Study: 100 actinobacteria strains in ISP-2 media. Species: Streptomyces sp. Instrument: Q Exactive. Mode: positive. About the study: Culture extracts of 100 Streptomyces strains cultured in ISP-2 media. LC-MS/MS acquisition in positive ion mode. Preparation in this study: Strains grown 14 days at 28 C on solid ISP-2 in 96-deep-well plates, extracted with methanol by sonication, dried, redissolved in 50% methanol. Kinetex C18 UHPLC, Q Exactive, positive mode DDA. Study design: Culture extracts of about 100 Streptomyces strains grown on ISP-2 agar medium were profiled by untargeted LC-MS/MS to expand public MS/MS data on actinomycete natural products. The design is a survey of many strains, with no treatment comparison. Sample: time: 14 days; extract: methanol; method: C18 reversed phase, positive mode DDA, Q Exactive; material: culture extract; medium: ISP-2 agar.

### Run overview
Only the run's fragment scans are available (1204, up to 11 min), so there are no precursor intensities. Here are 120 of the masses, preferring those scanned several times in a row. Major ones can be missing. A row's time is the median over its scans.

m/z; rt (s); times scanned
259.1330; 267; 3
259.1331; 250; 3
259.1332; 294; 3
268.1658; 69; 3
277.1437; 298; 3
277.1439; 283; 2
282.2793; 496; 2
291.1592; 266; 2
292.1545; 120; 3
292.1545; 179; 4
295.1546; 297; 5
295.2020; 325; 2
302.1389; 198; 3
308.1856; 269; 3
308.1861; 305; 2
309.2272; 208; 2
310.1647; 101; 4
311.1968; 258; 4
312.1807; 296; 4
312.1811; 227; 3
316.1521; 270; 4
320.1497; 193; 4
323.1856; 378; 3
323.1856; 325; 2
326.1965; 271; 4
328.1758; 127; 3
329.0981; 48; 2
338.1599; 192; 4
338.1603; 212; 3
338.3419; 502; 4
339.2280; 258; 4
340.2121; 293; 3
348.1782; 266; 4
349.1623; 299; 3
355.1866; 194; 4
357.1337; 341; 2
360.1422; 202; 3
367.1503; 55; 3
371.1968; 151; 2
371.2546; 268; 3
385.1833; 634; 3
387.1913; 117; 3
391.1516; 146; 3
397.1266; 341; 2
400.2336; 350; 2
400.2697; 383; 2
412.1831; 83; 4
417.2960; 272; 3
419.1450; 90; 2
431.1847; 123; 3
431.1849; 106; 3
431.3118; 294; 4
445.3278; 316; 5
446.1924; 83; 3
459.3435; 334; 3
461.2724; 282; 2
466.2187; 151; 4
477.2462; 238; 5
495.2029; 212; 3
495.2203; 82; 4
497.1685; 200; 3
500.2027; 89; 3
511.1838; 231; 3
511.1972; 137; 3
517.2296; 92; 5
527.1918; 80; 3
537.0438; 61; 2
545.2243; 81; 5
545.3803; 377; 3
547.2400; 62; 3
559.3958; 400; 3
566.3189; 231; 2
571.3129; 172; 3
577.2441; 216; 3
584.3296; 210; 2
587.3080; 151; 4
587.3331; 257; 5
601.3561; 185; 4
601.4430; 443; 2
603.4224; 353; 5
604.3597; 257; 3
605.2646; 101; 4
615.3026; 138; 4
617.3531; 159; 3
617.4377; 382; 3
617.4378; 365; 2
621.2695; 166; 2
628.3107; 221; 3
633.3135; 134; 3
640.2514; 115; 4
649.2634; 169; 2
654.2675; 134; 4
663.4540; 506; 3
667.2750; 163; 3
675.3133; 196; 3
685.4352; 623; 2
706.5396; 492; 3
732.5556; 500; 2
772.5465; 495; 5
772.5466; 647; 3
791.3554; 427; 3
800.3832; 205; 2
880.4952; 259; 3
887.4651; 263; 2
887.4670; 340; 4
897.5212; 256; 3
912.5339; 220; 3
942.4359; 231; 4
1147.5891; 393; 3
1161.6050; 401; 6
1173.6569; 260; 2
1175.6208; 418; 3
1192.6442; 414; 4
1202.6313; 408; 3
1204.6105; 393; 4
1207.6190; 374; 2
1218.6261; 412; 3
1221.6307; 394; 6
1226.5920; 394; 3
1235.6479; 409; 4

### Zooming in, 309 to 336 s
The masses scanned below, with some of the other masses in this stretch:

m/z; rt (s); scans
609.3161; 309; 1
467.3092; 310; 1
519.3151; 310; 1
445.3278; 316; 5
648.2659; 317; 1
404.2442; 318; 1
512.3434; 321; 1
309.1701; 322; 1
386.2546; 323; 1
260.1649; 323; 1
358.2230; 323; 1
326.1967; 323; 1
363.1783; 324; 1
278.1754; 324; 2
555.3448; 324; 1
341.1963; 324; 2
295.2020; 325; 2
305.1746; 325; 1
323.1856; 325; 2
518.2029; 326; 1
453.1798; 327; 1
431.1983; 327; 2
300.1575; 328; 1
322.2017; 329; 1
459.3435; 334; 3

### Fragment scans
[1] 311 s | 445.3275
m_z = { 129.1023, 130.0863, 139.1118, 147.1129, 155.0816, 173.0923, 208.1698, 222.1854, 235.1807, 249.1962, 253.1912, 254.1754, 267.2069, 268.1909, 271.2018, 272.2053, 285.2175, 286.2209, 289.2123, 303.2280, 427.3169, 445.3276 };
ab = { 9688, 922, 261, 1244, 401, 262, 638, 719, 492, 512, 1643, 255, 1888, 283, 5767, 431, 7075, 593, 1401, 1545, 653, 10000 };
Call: C23H45N2O6+; most likely C23H44N2O6 as [M+H]+. No structure assigned. Likely class: Carboxylic acids and derivatives.
Peak assignments:
  445.3276 = precursor
  427.3169 = C23H43N2O5+
  303.2280 = C15H31N2O4+
  289.2123 = C14H29N2O4+
  285.2175 = C15H29N2O3+
  271.2018 = C14H27N2O3+
  267.2069 = C15H27N2O2+
  253.1912 = C14H25N2O2+
  235.1807 = C14H23N2O+
  222.1854 = C14H24NO+
  208.1698 = C13H22NO+
  155.0816 = C7H11N2O2+
  147.1129 = C6H15N2O2+
  130.0863 = C6H12NO2+
  129.1023 = C6H13N2O+

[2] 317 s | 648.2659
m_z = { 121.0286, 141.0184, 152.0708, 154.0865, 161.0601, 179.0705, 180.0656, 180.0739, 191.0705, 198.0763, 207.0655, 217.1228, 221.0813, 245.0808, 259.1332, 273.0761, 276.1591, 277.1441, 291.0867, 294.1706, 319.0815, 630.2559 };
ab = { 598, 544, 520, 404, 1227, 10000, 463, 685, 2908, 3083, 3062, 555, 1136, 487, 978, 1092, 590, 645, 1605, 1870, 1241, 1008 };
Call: Precursor loses H2O to 630.2559. Tentative formulas, best first: C32H42NO13+ 0.68. Under C32H42NO13+: fragments: 630.2559 C32H40NO12+, 319.0815 C16H15O7+, 294.1706 C16H24NO4+, 291.0867 C15H15O6+, 277.1441 C16H21O4+, 276.1591 C16H22NO3+, 273.0761 C15H13O5+, 259.1332 C16H19O3+, 245.0808 C14H13O4+, 221.0813 C12H13O4+, 217.1228 C14H17O2+, 207.0655 C11H11O4+, 198.0763 C9H12NO4+, 191.0705 C11H11O3+, 180.0656 C9H10NO3+, 179.0705 C10H11O3+, 161.0601 C10H9O2+, 154.0865 C8H12NO2+, 152.0708 C8H10NO2+, 141.0184 C6H5O4+, 121.0286 C7H5O2+.

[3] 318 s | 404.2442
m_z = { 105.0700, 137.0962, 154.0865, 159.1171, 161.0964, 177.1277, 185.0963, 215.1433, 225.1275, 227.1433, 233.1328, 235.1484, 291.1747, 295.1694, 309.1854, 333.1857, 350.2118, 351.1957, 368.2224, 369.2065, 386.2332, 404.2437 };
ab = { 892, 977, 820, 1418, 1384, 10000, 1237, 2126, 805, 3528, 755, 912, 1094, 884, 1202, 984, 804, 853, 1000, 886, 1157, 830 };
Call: Best ion formula, uncertain: C23H34NO5+.
Peak assignments:
  404.2437 = precursor
  386.2332 = C23H32NO4+
  369.2065 = C23H29O4+
  368.2224 = C23H30NO3+
  351.1957 = C23H27O3+
  350.2118 = C23H28NO2+
  333.1857 = C23H25O2+
  309.1854 = C21H25O2+
  295.1694 = C20H23O2+
  291.1747 = C21H23O+
  227.1433 = C16H19O+
  225.1275 = C16H17O+
  215.1433 = C15H19O+
  185.0963 = C13H13O+
  177.1277 = C12H17O+
  161.0964 = C11H13O+
  159.1171 = C12H15+
  154.0865 = C8H12NO2+
  137.0962 = C9H13O+
  105.0700 = C8H9+
Candidates for C23H30O5 [M+NH4]+, with the chance of each:
  Anecortave acetate, CC(=O)OCC(=O)C1(O)CCC2C3CCC4=CC(=O)CCC4(C)C3=CCC21C (0.19)
  17-phenyl trinor Prostaglandin E2, O=C(O)CCCC=CCC1C(=O)CC(O)C1C=CC(O)CCc1ccccc1 (0.03)
  none of these (0.78)

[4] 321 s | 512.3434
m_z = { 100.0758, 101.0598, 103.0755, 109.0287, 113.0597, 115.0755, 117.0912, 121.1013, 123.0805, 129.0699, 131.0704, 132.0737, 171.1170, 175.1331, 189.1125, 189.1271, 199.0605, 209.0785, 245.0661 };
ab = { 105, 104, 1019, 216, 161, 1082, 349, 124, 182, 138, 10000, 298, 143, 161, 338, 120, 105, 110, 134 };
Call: Best ion formula, uncertain: C24H50NO10+.
Peak assignments:
  131.0704 = C6H11O3+
  115.0755 = C6H11O2+
  103.0755 = C5H11O2+

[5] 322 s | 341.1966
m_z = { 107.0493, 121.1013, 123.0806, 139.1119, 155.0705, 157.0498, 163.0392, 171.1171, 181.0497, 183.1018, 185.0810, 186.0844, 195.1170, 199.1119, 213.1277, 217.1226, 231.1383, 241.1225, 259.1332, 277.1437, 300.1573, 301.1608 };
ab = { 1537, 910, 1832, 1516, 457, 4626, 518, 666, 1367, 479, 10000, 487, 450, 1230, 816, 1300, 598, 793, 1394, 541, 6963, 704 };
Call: Best ion formula, uncertain: C18H29O6+.
Peak assignments:
  300.1573 = C15H24O6+•
  277.1437 = C16H21O4+
  259.1332 = C16H19O3+
  241.1225 = C16H17O2+
  231.1383 = C15H19O2+
  213.1277 = C15H17O+
  195.1170 = C15H15+
  185.0810 = C9H13O4+
  183.1018 = C10H15O3+
  181.0497 = C9H9O4+
  171.1171 = C13H15+
  163.0392 = C9H7O3+
  157.0498 = C7H9O4+
  155.0705 = C8H11O3+
  139.1119 = C9H15O+
  123.0806 = C8H11O+
  121.1013 = C9H13+
  107.0493 = C7H7O+

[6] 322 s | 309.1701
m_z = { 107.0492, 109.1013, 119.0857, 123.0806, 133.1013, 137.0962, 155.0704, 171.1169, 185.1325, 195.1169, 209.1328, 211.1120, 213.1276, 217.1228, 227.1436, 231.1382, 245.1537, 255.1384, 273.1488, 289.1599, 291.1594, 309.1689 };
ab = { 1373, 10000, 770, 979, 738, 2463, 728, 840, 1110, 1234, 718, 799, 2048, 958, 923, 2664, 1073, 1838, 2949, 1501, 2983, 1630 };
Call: Ion formula C17H25O5+; adduct and structure open.
Peak assignments:
  309.1689 = precursor
  291.1594 = C17H23O4+
  273.1488 = C17H21O3+
  255.1384 = C17H19O2+
  245.1537 = C16H21O2+
  231.1382 = C15H19O2+
  227.1436 = C16H19O+
  217.1228 = C14H17O2+
  213.1276 = C15H17O+
  211.1120 = C15H15O+
  209.1328 = C16H17+
  195.1169 = C15H15+
  185.1325 = C14H17+
  171.1169 = C13H15+
  155.0704 = C8H11O3+
  137.0962 = C9H13O+
  133.1013 = C10H13+
  123.0806 = C8H11O+
  119.0857 = C9H11+
  109.1013 = C8H13+
  107.0492 = C7H7O+

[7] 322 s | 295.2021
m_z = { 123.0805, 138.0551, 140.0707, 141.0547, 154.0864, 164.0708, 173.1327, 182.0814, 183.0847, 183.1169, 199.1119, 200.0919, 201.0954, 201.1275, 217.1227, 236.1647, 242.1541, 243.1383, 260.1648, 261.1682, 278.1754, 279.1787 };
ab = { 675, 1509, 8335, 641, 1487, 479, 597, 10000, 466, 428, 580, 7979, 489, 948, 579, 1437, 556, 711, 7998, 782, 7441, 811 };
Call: C16H27N2O3+; most likely C16H23NO3 as [M+NH4]+. No structure assigned.
Peak assignments:
  278.1754 = C16H24NO3+
  260.1648 = C16H22NO2+
  242.1541 = C16H20NO+
  236.1647 = C14H22NO2+
  217.1227 = C14H17O2+
  201.1275 = C14H17O+
  199.1119 = C14H15O+
  183.1169 = C14H15+
  182.0814 = C9H12NO3+
  173.1327 = C13H17+
  164.0708 = C9H10NO2+
  154.0864 = C8H12NO2+
  141.0547 = C7H9O3+
  140.0707 = C7H10NO2+
  138.0551 = C7H8NO2+
  123.0805 = C8H11O+

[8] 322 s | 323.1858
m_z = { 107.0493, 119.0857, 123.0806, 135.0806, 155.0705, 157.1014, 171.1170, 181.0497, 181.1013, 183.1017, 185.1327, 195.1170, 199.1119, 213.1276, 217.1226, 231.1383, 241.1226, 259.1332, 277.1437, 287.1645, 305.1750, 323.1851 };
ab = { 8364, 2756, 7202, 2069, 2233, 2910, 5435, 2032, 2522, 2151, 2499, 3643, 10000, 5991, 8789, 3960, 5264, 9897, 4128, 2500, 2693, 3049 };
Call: C18H27O5+; most likely C18H26O5 as [M+H]+. No structure assigned.
Peak assignments:
  323.1851 = precursor
  305.1750 = C18H25O4+
  287.1645 = C18H23O3+
  277.1437 = C16H21O4+
  259.1332 = C16H19O3+
  241.1226 = C16H17O2+
  231.1383 = C15H19O2+
  217.1226 = C14H17O2+
  213.1276 = C15H17O+
  195.1170 = C15H15+
  185.1327 = C14H17+
  183.1017 = C10H15O3+
  181.0497 = C9H9O4+
  171.1170 = C13H15+
  157.1014 = C12H13+
  155.0705 = C8H11O3+
  135.0806 = C9H11O+
  123.0806 = C8H11O+
  119.0857 = C9H11+
  107.0493 = C7H7O+

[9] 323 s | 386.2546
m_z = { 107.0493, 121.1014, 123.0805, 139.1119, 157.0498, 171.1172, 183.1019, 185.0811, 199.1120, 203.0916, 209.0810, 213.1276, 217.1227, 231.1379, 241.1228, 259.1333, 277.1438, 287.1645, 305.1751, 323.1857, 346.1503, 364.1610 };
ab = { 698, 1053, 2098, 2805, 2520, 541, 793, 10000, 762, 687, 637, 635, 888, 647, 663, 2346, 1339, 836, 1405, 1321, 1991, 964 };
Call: C20H36NO6+; most likely C20H32O6 as [M+NH4]+. No structure assigned.
Peak assignments:
  323.1857 = C18H27O5+
  305.1751 = C18H25O4+
  287.1645 = C18H23O3+
  209.0810 = C11H13O4+
  203.0916 = C9H15O5+
  199.1120 = C14H15O+
  185.0811 = C9H13O4+
  183.1019 = C10H15O3+
  171.1172 = C13H15+
  157.0498 = C7H9O4+
  139.1119 = C9H15O+
  123.0805 = C8H11O+
  121.1014 = C9H13+
  107.0493 = C7H7O+

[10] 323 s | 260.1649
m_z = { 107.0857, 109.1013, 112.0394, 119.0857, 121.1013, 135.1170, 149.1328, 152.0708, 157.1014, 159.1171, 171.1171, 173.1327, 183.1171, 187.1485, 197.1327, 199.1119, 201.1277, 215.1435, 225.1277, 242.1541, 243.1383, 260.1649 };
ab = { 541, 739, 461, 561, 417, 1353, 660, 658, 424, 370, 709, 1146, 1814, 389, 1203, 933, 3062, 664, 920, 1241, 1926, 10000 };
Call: Appears at about the same time as scan 7, and together they fit one molecule, C16H23NO3, as [M+NH4]+ there and [M+H-H2O]+ here. That would make the ion C16H22NO2+.
Peak assignments:
  260.1649 = precursor
  243.1383 = C16H19O2+
  242.1541 = C16H20NO+
  225.1277 = C16H17O+
  215.1435 = C15H19O+
  201.1277 = C14H17O+
  199.1119 = C14H15O+
  197.1327 = C15H17+
  187.1485 = C14H19+
  183.1171 = C14H15+
  173.1327 = C13H17+
  171.1171 = C13H15+
  159.1171 = C12H15+
  157.1014 = C12H13+
  152.0708 = C8H10NO2+
  149.1328 = C11H17+
  135.1170 = C10H15+
  121.1013 = C9H13+
  119.0857 = C9H11+
  112.0394 = C5H6NO2+
  109.1013 = C8H13+
  107.0857 = C8H11+

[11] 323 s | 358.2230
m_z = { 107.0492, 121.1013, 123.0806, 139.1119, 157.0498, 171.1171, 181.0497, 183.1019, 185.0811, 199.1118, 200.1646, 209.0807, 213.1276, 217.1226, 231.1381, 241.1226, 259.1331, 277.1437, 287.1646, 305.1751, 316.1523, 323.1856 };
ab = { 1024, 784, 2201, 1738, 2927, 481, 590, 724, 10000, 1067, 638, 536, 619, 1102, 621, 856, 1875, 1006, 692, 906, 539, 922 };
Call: C18H32NO6+; most likely C18H28O6 as [M+NH4]+. No structure assigned.
Peak assignments:
  323.1856 = C18H27O5+
  305.1751 = C18H25O4+
  287.1646 = C18H23O3+
  277.1437 = C16H21O4+
  259.1331 = C16H19O3+
  241.1226 = C16H17O2+
  231.1381 = C15H19O2+
  213.1276 = C15H17O+
  200.1646 = C11H22NO2+
  185.0811 = C9H13O4+
  183.1019 = C10H15O3+
  181.0497 = C9H9O4+
  171.1171 = C13H15+
  157.0498 = C7H9O4+
  139.1119 = C9H15O+
  123.0806 = C8H11O+
  121.1013 = C9H13+
  107.0492 = C7H7O+

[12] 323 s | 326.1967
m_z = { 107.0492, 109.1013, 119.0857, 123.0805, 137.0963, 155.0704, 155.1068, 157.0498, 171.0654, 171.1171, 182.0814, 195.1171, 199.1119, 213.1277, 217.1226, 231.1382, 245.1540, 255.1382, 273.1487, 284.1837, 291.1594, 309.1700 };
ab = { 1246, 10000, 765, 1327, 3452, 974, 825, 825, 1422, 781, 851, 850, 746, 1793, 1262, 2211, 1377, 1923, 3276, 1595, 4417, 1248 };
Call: Ion formula C17H28NO5+; adduct and structure open.
Peak assignments:
  309.1700 = C17H25O5+
  291.1594 = C17H23O4+
  273.1487 = C17H21O3+
  255.1382 = C17H19O2+
  245.1540 = C16H21O2+
  231.1382 = C15H19O2+
  217.1226 = C14H17O2+
  213.1277 = C15H17O+
  199.1119 = C14H15O+
  195.1171 = C15H15+
  182.0814 = C9H12NO3+
  171.1171 = C13H15+
  171.0654 = C8H11O4+
  157.0498 = C7H9O4+
  155.1068 = C9H15O2+
  155.0704 = C8H11O3+
  137.0963 = C9H13O+
  123.0805 = C8H11O+
  119.0857 = C9H11+
  109.1013 = C8H13+
  107.0492 = C7H7O+

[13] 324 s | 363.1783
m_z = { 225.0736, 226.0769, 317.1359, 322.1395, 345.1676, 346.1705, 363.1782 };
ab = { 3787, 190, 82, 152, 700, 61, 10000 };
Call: Appears at about the same time as scan 11, and together they fit one molecule, C18H28O6, as [M+NH4]+ there and [M+Na]+ here. So this ion is probably C18H28NaO6+.
Peak assignments:
  363.1782 = precursor
  345.1676 = C18H26NaO5+
  225.0736 = C9H14NaO5+

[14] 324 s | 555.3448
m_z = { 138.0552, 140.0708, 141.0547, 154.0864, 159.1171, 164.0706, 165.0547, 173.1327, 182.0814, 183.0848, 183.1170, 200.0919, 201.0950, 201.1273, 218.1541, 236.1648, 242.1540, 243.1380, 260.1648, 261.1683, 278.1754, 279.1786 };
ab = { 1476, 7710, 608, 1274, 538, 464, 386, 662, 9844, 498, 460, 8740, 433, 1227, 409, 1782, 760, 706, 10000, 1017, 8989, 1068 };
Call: Appears at about the same time as scan 7, and together they fit one molecule, C16H23NO3, as [M+NH4]+ there and [2M+H]+ here. Going by this scan only: Possibly a dimer of the ion at 278.1754. Fragments with one fitting formula: 173.1327 C13H17+, 159.1171 C12H15+, 140.0708 C7H10NO2+, 138.0552 C7H8NO2+.

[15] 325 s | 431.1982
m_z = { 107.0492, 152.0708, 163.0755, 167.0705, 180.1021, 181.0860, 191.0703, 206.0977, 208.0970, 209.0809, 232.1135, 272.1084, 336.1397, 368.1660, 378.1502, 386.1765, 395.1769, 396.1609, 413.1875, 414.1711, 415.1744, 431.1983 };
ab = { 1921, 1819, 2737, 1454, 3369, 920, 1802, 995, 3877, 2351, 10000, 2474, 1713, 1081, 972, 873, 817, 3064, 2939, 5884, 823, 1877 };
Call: Precursor loses NH3 to 414.1711, H2O to 413.1875, H2O + NH3 to 396.1609. Fragments with one fitting formula: 152.0708 C8H10NO2+. Tentative formulas, best first: C26H27N2O4+ 0.45; C21H32N2NaO4S+ 0.20.

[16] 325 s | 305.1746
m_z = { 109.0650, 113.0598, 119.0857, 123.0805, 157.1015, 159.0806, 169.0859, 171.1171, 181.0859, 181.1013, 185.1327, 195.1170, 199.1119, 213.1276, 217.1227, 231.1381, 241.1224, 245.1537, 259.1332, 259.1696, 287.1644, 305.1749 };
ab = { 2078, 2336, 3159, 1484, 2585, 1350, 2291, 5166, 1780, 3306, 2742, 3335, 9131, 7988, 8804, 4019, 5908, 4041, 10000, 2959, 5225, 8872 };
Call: Appears at about the same time as scan 8, and the two masses fit one molecule, C18H26O5, as [M+H]+ there and [M+H-H2O]+ here. The ion is then C18H25O4+.
Peak assignments:
  305.1749 = precursor
  287.1644 = C18H23O3+
  259.1696 = C17H23O2+
  259.1332 = C16H19O3+
  245.1537 = C16H21O2+
  241.1224 = C16H17O2+
  231.1381 = C15H19O2+
  217.1227 = C14H17O2+
  213.1276 = C15H17O+
  199.1119 = C14H15O+
  195.1170 = C15H15+
  185.1327 = C14H17+
  181.0859 = C10H13O3+
  171.1171 = C13H15+
  169.0859 = C9H13O3+
  159.0806 = C11H11O+
  157.1015 = C12H13+
  123.0805 = C8H11O+
  119.0857 = C9H11+
  113.0598 = C6H9O2+
  109.0650 = C7H9O+

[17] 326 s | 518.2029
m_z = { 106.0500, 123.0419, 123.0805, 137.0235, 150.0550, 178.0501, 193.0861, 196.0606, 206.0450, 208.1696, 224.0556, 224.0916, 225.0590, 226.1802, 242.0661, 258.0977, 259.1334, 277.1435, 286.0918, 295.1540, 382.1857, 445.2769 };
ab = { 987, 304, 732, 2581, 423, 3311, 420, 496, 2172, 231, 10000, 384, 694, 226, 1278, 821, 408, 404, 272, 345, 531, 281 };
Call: Tentative formulas, best first: C26H32NO10+ 0.64. Under C26H32NO10+: fragment formulas: 382.1857 C19H28NO7+, 277.1435 C16H21O4+, 259.1334 C16H19O3+, 258.0977 C11H16NO6+, 242.0661 C10H12NO6+, 224.0556 C10H10NO5+, 206.0450 C10H8NO4+, 196.0606 C9H10NO4+, 193.0861 C11H13O3+, 178.0501 C9H8NO3+, 150.0550 C8H8NO2+, 137.0235 C7H5O3+, 123.0805 C8H11O+.

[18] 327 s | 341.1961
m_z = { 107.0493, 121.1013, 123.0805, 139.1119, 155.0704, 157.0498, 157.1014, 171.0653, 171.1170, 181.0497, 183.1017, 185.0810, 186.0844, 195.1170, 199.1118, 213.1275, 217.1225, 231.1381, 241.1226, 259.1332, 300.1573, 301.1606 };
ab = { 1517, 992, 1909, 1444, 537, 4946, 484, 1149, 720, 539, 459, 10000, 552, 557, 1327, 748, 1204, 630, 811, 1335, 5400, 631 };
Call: Appears at about the same time as scan 11, and the two masses fit one molecule, C18H28O6, as [M+NH4]+ there and [M+H]+ here. The ion is then C18H29O6+.
Peak assignments:
  300.1573 = C15H24O6+•
  259.1332 = C16H19O3+
  241.1226 = C16H17O2+
  231.1381 = C15H19O2+
  213.1275 = C15H17O+
  195.1170 = C15H15+
  185.0810 = C9H13O4+
  183.1017 = C10H15O3+
  181.0497 = C9H9O4+
  171.1170 = C13H15+
  171.0653 = C8H11O4+
  157.1014 = C12H13+
  157.0498 = C7H9O4+
  155.0704 = C8H11O3+
  139.1119 = C9H15O+
  123.0805 = C8H11O+
  121.1013 = C9H13+
  107.0493 = C7H7O+

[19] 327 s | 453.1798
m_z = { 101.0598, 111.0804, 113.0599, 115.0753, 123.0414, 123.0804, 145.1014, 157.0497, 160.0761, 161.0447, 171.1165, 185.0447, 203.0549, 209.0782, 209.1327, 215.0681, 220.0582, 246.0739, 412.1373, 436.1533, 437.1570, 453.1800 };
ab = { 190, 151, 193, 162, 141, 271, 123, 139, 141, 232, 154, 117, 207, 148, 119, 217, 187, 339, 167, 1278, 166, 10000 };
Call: Precursor loses NH3 to 436.1533. Fragments with one fitting formula: 171.1165 C13H15+, 145.1014 C11H13+, 113.0599 C6H9O2+, 101.0598 C5H9O2+. Tentative formulas, best first: C26H26N2NaO4+ 0.10.

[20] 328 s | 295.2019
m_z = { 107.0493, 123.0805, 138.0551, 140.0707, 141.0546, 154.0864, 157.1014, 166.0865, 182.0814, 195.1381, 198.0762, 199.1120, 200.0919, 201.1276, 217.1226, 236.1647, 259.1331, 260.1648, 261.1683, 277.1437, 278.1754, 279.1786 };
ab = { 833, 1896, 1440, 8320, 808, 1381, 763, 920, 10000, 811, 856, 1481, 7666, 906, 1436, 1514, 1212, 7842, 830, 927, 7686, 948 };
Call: C16H27N2O3+; most likely C16H23NO3 as [M+NH4]+. No structure assigned.
Peak assignments:
  278.1754 = C16H24NO3+
  260.1648 = C16H22NO2+
  236.1647 = C14H22NO2+
  217.1226 = C14H17O2+
  201.1276 = C14H17O+
  199.1120 = C14H15O+
  195.1381 = C12H19O2+
  182.0814 = C9H12NO3+
  166.0865 = C9H12NO2+
  157.1014 = C12H13+
  154.0864 = C8H12NO2+
  141.0546 = C7H9O3+
  140.0707 = C7H10NO2+
  138.0551 = C7H8NO2+
  123.0805 = C8H11O+
  107.0493 = C7H7O+

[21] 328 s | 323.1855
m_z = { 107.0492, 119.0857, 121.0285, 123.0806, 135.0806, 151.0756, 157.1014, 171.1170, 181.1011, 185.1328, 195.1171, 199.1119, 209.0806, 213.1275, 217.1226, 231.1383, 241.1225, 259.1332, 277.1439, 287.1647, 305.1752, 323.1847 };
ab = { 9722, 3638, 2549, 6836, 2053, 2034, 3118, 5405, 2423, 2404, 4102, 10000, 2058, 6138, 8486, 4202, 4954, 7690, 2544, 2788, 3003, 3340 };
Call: Elutes with scan 11, and the two masses fit one molecule, C18H28O6, as [M+NH4]+ there and [M+H-H2O]+ here. So this ion is probably C18H27O5+.
Peak assignments:
  323.1847 = precursor
  305.1752 = C18H25O4+
  287.1647 = C18H23O3+
  277.1439 = C16H21O4+
  259.1332 = C16H19O3+
  241.1225 = C16H17O2+
  231.1383 = C15H19O2+
  217.1226 = C14H17O2+
  213.1275 = C15H17O+
  209.0806 = C11H13O4+
  195.1171 = C15H15+
  185.1328 = C14H17+
  171.1170 = C13H15+
  157.1014 = C12H13+
  151.0756 = C9H11O2+
  135.0806 = C9H11O+
  123.0806 = C8H11O+
  121.0285 = C7H5O2+
  119.0857 = C9H11+
  107.0492 = C7H7O+

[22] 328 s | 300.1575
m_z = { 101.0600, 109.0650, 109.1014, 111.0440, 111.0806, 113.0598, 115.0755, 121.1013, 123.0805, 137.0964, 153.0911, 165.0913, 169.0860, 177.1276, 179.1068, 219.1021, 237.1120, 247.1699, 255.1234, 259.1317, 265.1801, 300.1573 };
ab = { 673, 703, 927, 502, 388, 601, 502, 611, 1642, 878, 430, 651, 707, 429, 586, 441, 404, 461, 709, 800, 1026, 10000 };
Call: Appears at about the same time as scan 7, and the two masses fit one molecule, C16H23NO3, as [M+NH4]+ there and [M+Na]+ here. So this ion is probably C16H23NNaO3+.
Peak assignments:
  300.1573 = precursor
  259.1317 = C14H20NaO3+
  255.1234 = C14H18NNaO2+•
  247.1699 = C16H23O2+
  219.1021 = C13H15O3+
  179.1068 = C11H15O2+
  177.1276 = C12H17O+
  169.0860 = C9H13O3+
  165.0913 = C10H13O2+
  153.0911 = C9H13O2+
  137.0964 = C9H13O+
  123.0805 = C8H11O+
  121.1013 = C9H13+
  115.0755 = C6H11O2+
  113.0598 = C6H9O2+
  111.0806 = C7H11O+
  111.0440 = C6H7O2+
  109.1014 = C8H13+
  109.0650 = C7H9O+
  101.0600 = C5H9O2+
Candidates for C16H23NO3 [M+Na]+, with the chance of each:
  CCCC(=O)CNC(=O)Oc1cc(C)cc(C(C)C)c1 (0.15)
  N-[2-(3,4-dimethoxyphenyl)ethyl]cyclopentanecarboxamide, COc1ccc(CCNC(=O)C2CCCC2)cc1OC (0.08)
  none of these (0.77)

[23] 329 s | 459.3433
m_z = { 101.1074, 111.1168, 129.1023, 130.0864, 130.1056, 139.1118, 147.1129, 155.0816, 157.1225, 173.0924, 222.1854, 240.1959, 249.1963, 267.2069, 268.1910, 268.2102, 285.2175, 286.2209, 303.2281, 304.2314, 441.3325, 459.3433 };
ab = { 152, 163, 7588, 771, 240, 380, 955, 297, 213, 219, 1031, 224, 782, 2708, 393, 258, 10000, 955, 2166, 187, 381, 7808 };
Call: C24H47N2O6+; most likely C24H46N2O6 as [M+H]+. No structure assigned. Likely class: Carboxylic acids and derivatives.
Peak assignments:
  459.3433 = precursor
  303.2281 = C15H31N2O4+
  285.2175 = C15H29N2O3+
  267.2069 = C15H27N2O2+
  249.1963 = C15H25N2O+
  222.1854 = C14H24NO+
  147.1129 = C6H15N2O2+
  130.0864 = C6H12NO2+
  129.1023 = C6H13N2O+

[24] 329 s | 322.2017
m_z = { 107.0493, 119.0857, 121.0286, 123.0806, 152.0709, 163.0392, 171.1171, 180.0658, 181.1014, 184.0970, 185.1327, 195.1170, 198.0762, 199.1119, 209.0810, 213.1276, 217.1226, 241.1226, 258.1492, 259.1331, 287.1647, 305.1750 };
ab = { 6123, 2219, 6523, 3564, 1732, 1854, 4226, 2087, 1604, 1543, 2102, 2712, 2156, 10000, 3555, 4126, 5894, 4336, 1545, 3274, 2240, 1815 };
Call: C18H28NO4+; most likely C18H27NO4 as [M+H]+. No structure assigned.
Peak assignments:
  305.1750 = C18H25O4+
  287.1647 = C18H23O3+
  259.1331 = C16H19O3+
  258.1492 = C16H20NO2+
  241.1226 = C16H17O2+
  217.1226 = C14H17O2+
  213.1276 = C15H17O+
  209.0810 = C11H13O4+
  198.0762 = C9H12NO4+
  195.1170 = C15H15+
  185.1327 = C14H17+
  184.0970 = C9H14NO3+
  180.0658 = C9H10NO3+
  171.1171 = C13H15+
  163.0392 = C9H7O3+
  152.0709 = C8H10NO2+
  123.0806 = C8H11O+
  121.0286 = C7H5O2+
  119.0857 = C9H11+
  107.0493 = C7H7O+
Candidates for C18H27NO4 [M+H]+, with the chance of each:
  C=CC(C)=CC(C)C(=O)C=CCC(CC(N)=O)CC(=O)OCC (in silico) (0.10)
  none of these (0.90)

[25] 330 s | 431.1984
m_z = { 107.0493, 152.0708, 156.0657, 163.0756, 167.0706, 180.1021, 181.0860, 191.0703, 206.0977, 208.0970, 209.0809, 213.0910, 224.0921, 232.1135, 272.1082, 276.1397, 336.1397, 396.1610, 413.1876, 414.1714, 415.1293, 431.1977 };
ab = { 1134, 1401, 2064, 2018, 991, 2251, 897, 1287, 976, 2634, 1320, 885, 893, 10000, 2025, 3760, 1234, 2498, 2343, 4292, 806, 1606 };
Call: Precursor loses NH3 to 414.1714, H2O to 413.1876, H2O + NH3 to 396.1610. Fragments with one fitting formula: 156.0657 C7H10NO3+, 152.0708 C8H10NO2+, 107.0493 C7H7O+. Tentative formulas, best first: C26H27N2O4+ 0.34; C21H32N2NaO4S+ 0.12.

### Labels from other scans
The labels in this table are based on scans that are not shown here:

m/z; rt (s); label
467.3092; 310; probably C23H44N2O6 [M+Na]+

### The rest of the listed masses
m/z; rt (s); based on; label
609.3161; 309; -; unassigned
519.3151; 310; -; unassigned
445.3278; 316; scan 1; probably C23H44N2O6 [M+H]+
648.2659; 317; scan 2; unassigned
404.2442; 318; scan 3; tentatively C23H34NO5+
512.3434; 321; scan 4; tentatively C24H50NO10+
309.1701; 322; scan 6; C17H25O5+
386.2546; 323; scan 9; probably C20H32O6 [M+NH4]+
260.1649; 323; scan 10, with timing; probably [M+H-H2O]+ of the molecule that gives 295.2020 (C16H23NO3)
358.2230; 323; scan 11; probably C18H28O6 [M+NH4]+
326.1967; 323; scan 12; C17H28NO5+
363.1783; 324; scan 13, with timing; probably [M+Na]+ of the molecule that gives 358.2230 (C18H28O6)
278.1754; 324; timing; probably [M+H]+ of the molecule that gives 295.2020 (C16H23NO3)
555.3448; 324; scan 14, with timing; probably [2M+H]+ of the molecule that gives 295.2020 (C16H23NO3)
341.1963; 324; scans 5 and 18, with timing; probably [M+H]+ of the molecule that gives 358.2230 (C18H28O6)
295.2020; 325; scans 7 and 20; probably C16H23NO3 [M+NH4]+
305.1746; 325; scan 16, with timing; probably [M+H-NH3]+ of the molecule that gives 322.2017 (C18H27NO4)
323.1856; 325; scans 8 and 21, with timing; probably [M+H-H2O]+ of the molecule that gives 358.2230 (C18H28O6)
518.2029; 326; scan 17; unassigned
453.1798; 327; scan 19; unassigned
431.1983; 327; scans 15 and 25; unassigned
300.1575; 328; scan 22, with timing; probably [M+Na]+ of the molecule that gives 295.2020 (C16H23NO3)
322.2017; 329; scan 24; probably C18H27NO4 [M+H]+
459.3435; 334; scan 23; probably C24H46N2O6 [M+H]+

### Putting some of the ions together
- At 323 s, 4 masses probably come from one molecule, C18H28O6: 358.2230 [M+NH4]+, 341.1963 [M+H]+, 363.1783 [M+Na]+ and 323.1856 [M+H-H2O]+.
- At 325 s, 5 masses probably come from one molecule, C16H23NO3: 295.2020 [M+NH4]+, 278.1754 [M+H]+, 300.1575 [M+Na]+, 260.1649 [M+H-H2O]+ and 555.3448 [2M+H]+.
- At 329 s, 2 masses probably come from one molecule, C18H27NO4: 322.2017 [M+H]+ and 305.1746 [M+H-NH3]+.